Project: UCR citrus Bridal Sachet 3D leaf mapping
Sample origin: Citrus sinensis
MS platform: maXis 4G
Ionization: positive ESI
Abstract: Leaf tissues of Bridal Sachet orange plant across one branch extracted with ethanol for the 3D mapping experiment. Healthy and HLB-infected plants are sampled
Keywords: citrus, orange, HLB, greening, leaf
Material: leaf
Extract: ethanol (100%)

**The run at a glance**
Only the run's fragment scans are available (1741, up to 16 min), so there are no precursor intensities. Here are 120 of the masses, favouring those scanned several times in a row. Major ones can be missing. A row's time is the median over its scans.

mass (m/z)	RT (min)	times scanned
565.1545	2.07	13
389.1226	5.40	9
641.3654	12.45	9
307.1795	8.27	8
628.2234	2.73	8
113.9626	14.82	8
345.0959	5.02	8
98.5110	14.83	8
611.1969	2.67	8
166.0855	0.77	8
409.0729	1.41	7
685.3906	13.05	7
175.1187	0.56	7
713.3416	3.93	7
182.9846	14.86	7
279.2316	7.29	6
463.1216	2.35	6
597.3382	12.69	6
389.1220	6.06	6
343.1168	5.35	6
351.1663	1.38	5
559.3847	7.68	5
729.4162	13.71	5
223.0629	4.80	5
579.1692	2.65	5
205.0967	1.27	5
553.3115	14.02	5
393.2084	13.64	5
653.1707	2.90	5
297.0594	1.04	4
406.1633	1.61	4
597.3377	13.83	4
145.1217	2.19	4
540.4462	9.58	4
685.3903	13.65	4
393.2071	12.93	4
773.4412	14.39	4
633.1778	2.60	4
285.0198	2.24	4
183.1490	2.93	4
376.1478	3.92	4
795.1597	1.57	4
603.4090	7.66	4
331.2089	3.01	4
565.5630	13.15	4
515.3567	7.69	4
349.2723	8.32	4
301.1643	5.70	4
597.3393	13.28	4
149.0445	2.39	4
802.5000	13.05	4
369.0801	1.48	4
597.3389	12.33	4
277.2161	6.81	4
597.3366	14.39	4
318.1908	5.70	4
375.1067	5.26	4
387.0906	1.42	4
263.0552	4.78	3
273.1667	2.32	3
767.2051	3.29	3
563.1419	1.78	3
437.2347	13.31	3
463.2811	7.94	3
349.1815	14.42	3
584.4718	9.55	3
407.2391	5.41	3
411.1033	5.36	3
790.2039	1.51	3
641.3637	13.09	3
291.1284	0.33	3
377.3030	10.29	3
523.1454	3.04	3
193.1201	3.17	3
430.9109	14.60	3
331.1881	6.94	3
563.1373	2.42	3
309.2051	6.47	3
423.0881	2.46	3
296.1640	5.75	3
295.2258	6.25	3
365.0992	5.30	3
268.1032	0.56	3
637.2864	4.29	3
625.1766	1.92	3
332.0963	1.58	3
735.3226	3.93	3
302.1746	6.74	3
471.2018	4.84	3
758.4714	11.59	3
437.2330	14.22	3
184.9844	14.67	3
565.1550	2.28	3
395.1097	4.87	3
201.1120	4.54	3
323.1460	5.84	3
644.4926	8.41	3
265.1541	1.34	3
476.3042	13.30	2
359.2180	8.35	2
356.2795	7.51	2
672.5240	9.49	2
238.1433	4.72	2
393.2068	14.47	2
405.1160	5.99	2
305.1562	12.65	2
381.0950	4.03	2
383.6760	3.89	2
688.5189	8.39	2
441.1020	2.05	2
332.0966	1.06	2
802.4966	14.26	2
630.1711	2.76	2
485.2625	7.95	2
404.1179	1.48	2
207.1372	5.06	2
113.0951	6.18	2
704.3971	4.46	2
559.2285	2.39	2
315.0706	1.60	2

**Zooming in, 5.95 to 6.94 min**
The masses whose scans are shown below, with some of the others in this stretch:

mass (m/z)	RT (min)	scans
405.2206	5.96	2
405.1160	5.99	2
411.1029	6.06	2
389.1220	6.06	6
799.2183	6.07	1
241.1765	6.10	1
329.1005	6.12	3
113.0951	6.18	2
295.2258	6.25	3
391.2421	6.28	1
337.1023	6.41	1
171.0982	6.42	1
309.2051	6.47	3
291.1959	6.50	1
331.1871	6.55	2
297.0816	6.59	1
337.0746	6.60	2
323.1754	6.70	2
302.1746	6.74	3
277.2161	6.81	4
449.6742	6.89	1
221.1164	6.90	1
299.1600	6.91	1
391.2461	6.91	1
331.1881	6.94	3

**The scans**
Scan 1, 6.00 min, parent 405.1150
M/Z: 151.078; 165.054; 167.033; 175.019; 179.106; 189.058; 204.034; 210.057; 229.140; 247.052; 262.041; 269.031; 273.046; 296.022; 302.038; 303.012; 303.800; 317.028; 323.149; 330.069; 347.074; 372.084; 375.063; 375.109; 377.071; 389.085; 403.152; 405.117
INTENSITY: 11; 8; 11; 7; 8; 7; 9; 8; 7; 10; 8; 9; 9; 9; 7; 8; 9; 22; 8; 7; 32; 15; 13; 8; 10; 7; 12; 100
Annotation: Best ion formula, uncertain: C20H21O9+. A better scan would help confirm this.

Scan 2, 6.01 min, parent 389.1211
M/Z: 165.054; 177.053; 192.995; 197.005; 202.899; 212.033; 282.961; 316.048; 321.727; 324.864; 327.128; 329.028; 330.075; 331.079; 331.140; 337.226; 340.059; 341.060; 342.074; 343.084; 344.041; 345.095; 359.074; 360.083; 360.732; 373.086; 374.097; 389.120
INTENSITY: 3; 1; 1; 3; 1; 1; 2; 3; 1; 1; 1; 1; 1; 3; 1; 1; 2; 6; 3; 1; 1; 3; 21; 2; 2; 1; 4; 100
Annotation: Ion C20H21O8+, likely [M+H]+ of C20H20O8; structure open. Confidence 0.86. Class: Flavonoids.
Ranked candidates for C20H20O8 [M+H]+:
- 10% 5-Demethylnobiletin, COc1ccc(-c2cc(=O)c3c(O)c(OC)c(OC)c(OC)c3o2)cc1OC
- 8% UNII-8YB4C23QVN, COc1ccc(-c2cc(=O)c3c(OC)c(OC)c(O)c(OC)c3o2)cc1OC
- 6% COc1ccc(-c2cc(=O)c3c(OC)c(OC)c(OC)c(O)c3o2)cc1OC
- 3% 4'-hydroxy-3',5,6,7,8-pentamethoxyflavone, COc1cc(-c2cc(=O)c3c(OC)c(OC)c(OC)c(OC)c3o2)ccc1O
- 73% not listed
Annotated peaks:
- 165.054: C9H9O3+
- 177.053: C10H9O3+
- 331.079: C17H15O7+ (loss of C3H6O)
- 345.095: C18H17O7+ (loss of C2H4O)
- 359.074: C18H15O8+ (loss of C2H6)
- 389.120: C20H21O8+ precursor

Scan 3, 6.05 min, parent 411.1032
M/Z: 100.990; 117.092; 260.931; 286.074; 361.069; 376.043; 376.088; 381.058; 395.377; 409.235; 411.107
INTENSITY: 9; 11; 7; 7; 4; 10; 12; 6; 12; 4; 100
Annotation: Elutes with scan 2, and together they fit one molecule, C20H20O8, as [M+H]+ there and [M+Na]+ here. That would make the ion C20H20NaO8+.

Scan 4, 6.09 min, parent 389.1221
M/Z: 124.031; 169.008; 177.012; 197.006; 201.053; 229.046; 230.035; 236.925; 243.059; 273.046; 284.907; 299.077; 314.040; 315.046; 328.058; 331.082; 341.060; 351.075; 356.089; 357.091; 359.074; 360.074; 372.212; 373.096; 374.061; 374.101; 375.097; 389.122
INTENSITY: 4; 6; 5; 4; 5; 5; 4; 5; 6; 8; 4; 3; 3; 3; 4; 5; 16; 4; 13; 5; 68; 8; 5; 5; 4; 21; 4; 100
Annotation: Ion C20H21O8+, likely [M+H]+ of C20H20O8; structure open. Confidence 0.89. Class: Flavonoids. A better scan would help confirm this.
Ranked candidates for C20H20O8 [M+H]+:
- 23% 5-Demethylnobiletin, COc1ccc(-c2cc(=O)c3c(O)c(OC)c(OC)c(OC)c3o2)cc1OC
- 6% COc1ccc(-c2cc(=O)c3c(OC)c(OC)c(OC)c(O)c3o2)cc1OC
- 5% 5-Hydroxyauranetin, COc1ccc(-c2oc3c(OC)c(OC)c(OC)c(O)c3c(=O)c2OC)cc1
- 5% UNII-8YB4C23QVN, COc1ccc(-c2cc(=O)c3c(OC)c(OC)c(O)c(OC)c3o2)cc1OC
- 61% not listed
Annotated peaks:
- 197.006: C8H5O6+
- 201.053: C12H9O3+
- 299.077: C13H15O8+ (loss of C7H6)
- 315.046: C16H11O7+ (loss of C4H10O)
- 331.082: C17H15O7+ (loss of C3H6O)
- 359.074: C18H15O8+ (loss of C2H6)
- 389.122: C20H21O8+ precursor

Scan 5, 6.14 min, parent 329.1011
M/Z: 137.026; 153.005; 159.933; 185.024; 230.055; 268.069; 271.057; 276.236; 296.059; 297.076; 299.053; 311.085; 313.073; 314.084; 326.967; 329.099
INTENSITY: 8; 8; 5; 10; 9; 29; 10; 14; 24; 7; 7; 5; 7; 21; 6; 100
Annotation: Ion C18H17O6+, likely [M+H]+ of C18H16O6; structure open.

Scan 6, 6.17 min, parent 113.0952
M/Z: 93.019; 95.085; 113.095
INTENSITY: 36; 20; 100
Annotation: Ion C7H13O+, likely [M+H]+ of C7H12O; structure open.

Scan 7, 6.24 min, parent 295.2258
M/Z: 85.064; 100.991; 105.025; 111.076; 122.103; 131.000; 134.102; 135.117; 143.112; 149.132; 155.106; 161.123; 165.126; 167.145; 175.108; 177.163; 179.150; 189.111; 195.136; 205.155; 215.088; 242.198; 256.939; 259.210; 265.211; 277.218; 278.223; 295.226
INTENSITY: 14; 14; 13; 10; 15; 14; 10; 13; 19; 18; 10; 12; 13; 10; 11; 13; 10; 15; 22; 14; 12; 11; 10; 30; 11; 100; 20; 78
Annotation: The ion is C18H31O3+.

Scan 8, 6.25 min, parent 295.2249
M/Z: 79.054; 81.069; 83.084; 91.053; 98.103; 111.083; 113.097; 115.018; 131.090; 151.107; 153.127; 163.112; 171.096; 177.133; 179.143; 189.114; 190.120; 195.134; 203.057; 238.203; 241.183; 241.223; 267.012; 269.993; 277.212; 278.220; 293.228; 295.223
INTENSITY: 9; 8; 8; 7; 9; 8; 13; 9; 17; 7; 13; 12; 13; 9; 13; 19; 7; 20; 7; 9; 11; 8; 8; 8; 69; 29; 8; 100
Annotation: Best ion formula, uncertain: C18H31O3+. A better scan would help confirm this.

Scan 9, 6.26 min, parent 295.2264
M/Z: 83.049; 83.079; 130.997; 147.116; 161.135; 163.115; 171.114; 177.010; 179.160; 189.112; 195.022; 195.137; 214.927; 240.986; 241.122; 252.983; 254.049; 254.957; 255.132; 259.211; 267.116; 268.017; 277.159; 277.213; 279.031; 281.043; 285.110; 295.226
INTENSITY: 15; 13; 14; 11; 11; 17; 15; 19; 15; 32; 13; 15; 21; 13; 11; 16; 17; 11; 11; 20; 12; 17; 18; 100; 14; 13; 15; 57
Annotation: Best ion formula, uncertain: C18H31O3+. Much of the strong signal is not assigned to this ion.

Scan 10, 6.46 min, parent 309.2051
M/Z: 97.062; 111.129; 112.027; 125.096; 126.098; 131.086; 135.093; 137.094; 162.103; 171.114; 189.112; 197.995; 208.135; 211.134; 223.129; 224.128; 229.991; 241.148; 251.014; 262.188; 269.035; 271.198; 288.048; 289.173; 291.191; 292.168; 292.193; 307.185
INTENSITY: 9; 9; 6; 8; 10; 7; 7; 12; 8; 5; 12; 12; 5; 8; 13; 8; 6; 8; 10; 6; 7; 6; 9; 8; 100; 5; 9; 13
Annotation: Best ion formula, uncertain: C18H29O4+. A better scan would help confirm this.

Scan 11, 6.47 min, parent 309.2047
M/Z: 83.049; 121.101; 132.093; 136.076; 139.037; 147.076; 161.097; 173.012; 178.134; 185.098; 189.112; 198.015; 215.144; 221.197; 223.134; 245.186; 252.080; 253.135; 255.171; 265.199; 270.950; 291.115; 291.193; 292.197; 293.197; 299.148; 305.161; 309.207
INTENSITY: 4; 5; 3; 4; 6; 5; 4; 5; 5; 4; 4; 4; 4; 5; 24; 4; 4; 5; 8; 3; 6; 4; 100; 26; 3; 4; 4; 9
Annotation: Ion C18H29O4+, likely [M+H]+ of C18H28O4; structure open. A better scan would help confirm this. Confidence 0.73.
Annotated peaks:
- 121.101: C9H13+
- 139.037: C7H7O3+
- 189.112: C9H17O4+
- 223.134: C13H19O3+ (loss of C5H10O)
- 255.171: C18H23O+ (loss of 3 H2O)
- 291.193: C18H27O3+ (loss of H2O)
- 309.207: C18H29O4+ precursor

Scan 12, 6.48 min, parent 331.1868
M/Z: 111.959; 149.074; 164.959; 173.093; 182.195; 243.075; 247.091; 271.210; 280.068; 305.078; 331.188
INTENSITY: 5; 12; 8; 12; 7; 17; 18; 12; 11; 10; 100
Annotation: Appears at about the same time as scan 11, and the two masses fit one molecule, C18H28O4, as [M+H]+ there and [M+Na]+ here. That would make the ion C18H28NaO4+.

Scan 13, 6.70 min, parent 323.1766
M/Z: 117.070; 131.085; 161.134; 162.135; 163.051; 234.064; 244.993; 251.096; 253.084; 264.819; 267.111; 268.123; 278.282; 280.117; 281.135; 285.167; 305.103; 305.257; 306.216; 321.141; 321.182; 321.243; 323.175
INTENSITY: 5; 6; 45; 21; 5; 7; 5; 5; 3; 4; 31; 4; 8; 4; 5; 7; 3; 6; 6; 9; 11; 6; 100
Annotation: The ion is C20H23N2O2+. A better scan would help confirm this.

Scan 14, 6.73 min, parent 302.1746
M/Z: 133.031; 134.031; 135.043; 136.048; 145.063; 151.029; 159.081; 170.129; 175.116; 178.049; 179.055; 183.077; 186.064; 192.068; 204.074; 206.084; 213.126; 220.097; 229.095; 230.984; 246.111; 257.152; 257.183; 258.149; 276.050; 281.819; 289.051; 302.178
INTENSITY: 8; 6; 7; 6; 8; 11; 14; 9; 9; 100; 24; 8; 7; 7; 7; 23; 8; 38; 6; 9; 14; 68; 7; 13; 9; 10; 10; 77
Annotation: Losses from the precursor: CH3NO to 257.152, C4H8 to 246.111. Formula candidates: C18H24NO3+, score 0.69. Top candidate: [M+H]+ of C18H23NO3. Under C18H24NO3+: assigned product ions: 258.149 C16H20NO2+, 257.152 C17H21O2+, 246.111 C14H16NO3+, 220.097 C12H14NO3+, 213.126 C15H17O+, 178.049 C9H8NO3+, 159.081 C11H11O+, 135.043 C8H7O2+. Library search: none.

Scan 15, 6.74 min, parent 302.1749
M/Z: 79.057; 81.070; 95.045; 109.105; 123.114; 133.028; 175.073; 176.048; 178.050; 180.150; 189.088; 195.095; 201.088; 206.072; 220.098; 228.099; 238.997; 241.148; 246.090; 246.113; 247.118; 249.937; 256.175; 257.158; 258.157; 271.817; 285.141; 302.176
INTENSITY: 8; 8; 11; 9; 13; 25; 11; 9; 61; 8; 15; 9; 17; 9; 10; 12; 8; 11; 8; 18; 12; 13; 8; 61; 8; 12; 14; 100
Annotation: Best ion formula, uncertain: C18H24NO3+. A better scan would help confirm this.

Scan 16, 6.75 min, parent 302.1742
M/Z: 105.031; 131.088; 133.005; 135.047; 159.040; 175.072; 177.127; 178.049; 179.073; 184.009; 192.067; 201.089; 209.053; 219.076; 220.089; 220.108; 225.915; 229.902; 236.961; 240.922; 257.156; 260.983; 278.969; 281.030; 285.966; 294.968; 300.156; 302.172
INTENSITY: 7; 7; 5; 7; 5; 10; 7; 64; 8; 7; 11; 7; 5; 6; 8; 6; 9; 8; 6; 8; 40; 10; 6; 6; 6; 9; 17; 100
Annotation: Best ion formula, uncertain: C18H24NO3+. A better scan would help confirm this.

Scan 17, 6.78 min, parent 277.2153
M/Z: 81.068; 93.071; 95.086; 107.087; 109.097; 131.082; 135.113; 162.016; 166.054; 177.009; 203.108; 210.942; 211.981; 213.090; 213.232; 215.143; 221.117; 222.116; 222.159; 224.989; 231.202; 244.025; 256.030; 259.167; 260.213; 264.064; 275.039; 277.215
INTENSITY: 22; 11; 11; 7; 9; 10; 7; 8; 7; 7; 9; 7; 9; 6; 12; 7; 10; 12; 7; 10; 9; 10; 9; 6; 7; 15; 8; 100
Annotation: Best ion formula, uncertain: C18H29O2+.

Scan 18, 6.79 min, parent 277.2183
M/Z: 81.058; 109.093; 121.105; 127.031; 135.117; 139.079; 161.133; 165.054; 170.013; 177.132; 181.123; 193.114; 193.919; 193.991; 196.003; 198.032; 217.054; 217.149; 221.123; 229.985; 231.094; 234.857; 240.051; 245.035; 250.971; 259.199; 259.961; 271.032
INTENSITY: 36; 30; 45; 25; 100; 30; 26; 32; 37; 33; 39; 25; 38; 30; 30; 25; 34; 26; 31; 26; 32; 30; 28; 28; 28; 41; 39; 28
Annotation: The ion is C18H29O2+. A better scan would help confirm this.

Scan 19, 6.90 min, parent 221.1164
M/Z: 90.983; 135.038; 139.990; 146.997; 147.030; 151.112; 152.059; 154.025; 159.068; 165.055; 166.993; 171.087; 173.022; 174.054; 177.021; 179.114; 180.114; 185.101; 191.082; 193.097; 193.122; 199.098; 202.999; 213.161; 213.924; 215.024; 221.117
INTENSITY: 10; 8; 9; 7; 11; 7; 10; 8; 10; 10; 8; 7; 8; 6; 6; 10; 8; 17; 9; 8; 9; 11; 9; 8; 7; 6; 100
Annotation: Best ion formula, uncertain: C13H17O3+. A better scan would help confirm this.

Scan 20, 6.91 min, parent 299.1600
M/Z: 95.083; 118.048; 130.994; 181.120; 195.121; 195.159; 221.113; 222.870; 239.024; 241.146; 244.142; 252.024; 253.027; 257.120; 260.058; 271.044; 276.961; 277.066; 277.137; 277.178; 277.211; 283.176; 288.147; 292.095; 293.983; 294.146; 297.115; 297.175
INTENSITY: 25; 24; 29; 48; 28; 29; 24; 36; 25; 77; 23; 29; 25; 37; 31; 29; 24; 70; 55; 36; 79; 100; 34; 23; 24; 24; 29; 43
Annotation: Losses from the precursor: C6H6 to 221.113. Low-mass fragments fit 118.048 C4H8NO3+. Formula: undetermined. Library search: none.

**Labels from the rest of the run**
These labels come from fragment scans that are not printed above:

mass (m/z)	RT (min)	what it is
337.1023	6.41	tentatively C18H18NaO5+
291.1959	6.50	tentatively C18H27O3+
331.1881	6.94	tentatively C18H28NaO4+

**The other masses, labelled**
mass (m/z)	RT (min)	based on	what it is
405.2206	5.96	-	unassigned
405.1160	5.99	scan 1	tentatively C20H21O9+
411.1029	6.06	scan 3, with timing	probably [M+Na]+ of the molecule that gives 389.1220 (C20H20O8)
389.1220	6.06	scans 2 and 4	probably C20H20O8 [M+H]+
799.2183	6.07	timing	probably [2M+Na]+ of the molecule that gives 389.1220 (C20H20O8)
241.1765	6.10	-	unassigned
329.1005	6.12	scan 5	probably C18H16O6 [M+H]+
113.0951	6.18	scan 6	probably C7H12O [M+H]+
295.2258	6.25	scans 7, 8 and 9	probably C18H31O3+
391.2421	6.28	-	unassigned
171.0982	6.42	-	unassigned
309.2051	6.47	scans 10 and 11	probably C18H28O4 [M+H]+
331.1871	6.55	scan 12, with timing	probably [M+Na]+ of the molecule that gives 309.2051 (C18H28O4)
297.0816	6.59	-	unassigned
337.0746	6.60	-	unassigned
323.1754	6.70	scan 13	probably C20H23N2O2+
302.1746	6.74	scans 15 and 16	tentatively C18H24NO3+
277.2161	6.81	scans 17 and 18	tentatively C18H29O2+
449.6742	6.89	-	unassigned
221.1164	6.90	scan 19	tentatively C13H17O3+
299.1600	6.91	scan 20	unassigned
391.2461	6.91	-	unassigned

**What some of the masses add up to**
- At 6.06 min, 3 masses probably come from one molecule, C20H20O8: 389.1220 [M+H]+, 411.1029 [M+Na]+ and 799.2183 [2M+Na]+.
- At 6.47 min, 2 masses probably come from one molecule, C18H28O4: 309.2051 [M+H]+ and 331.1871 [M+Na]+.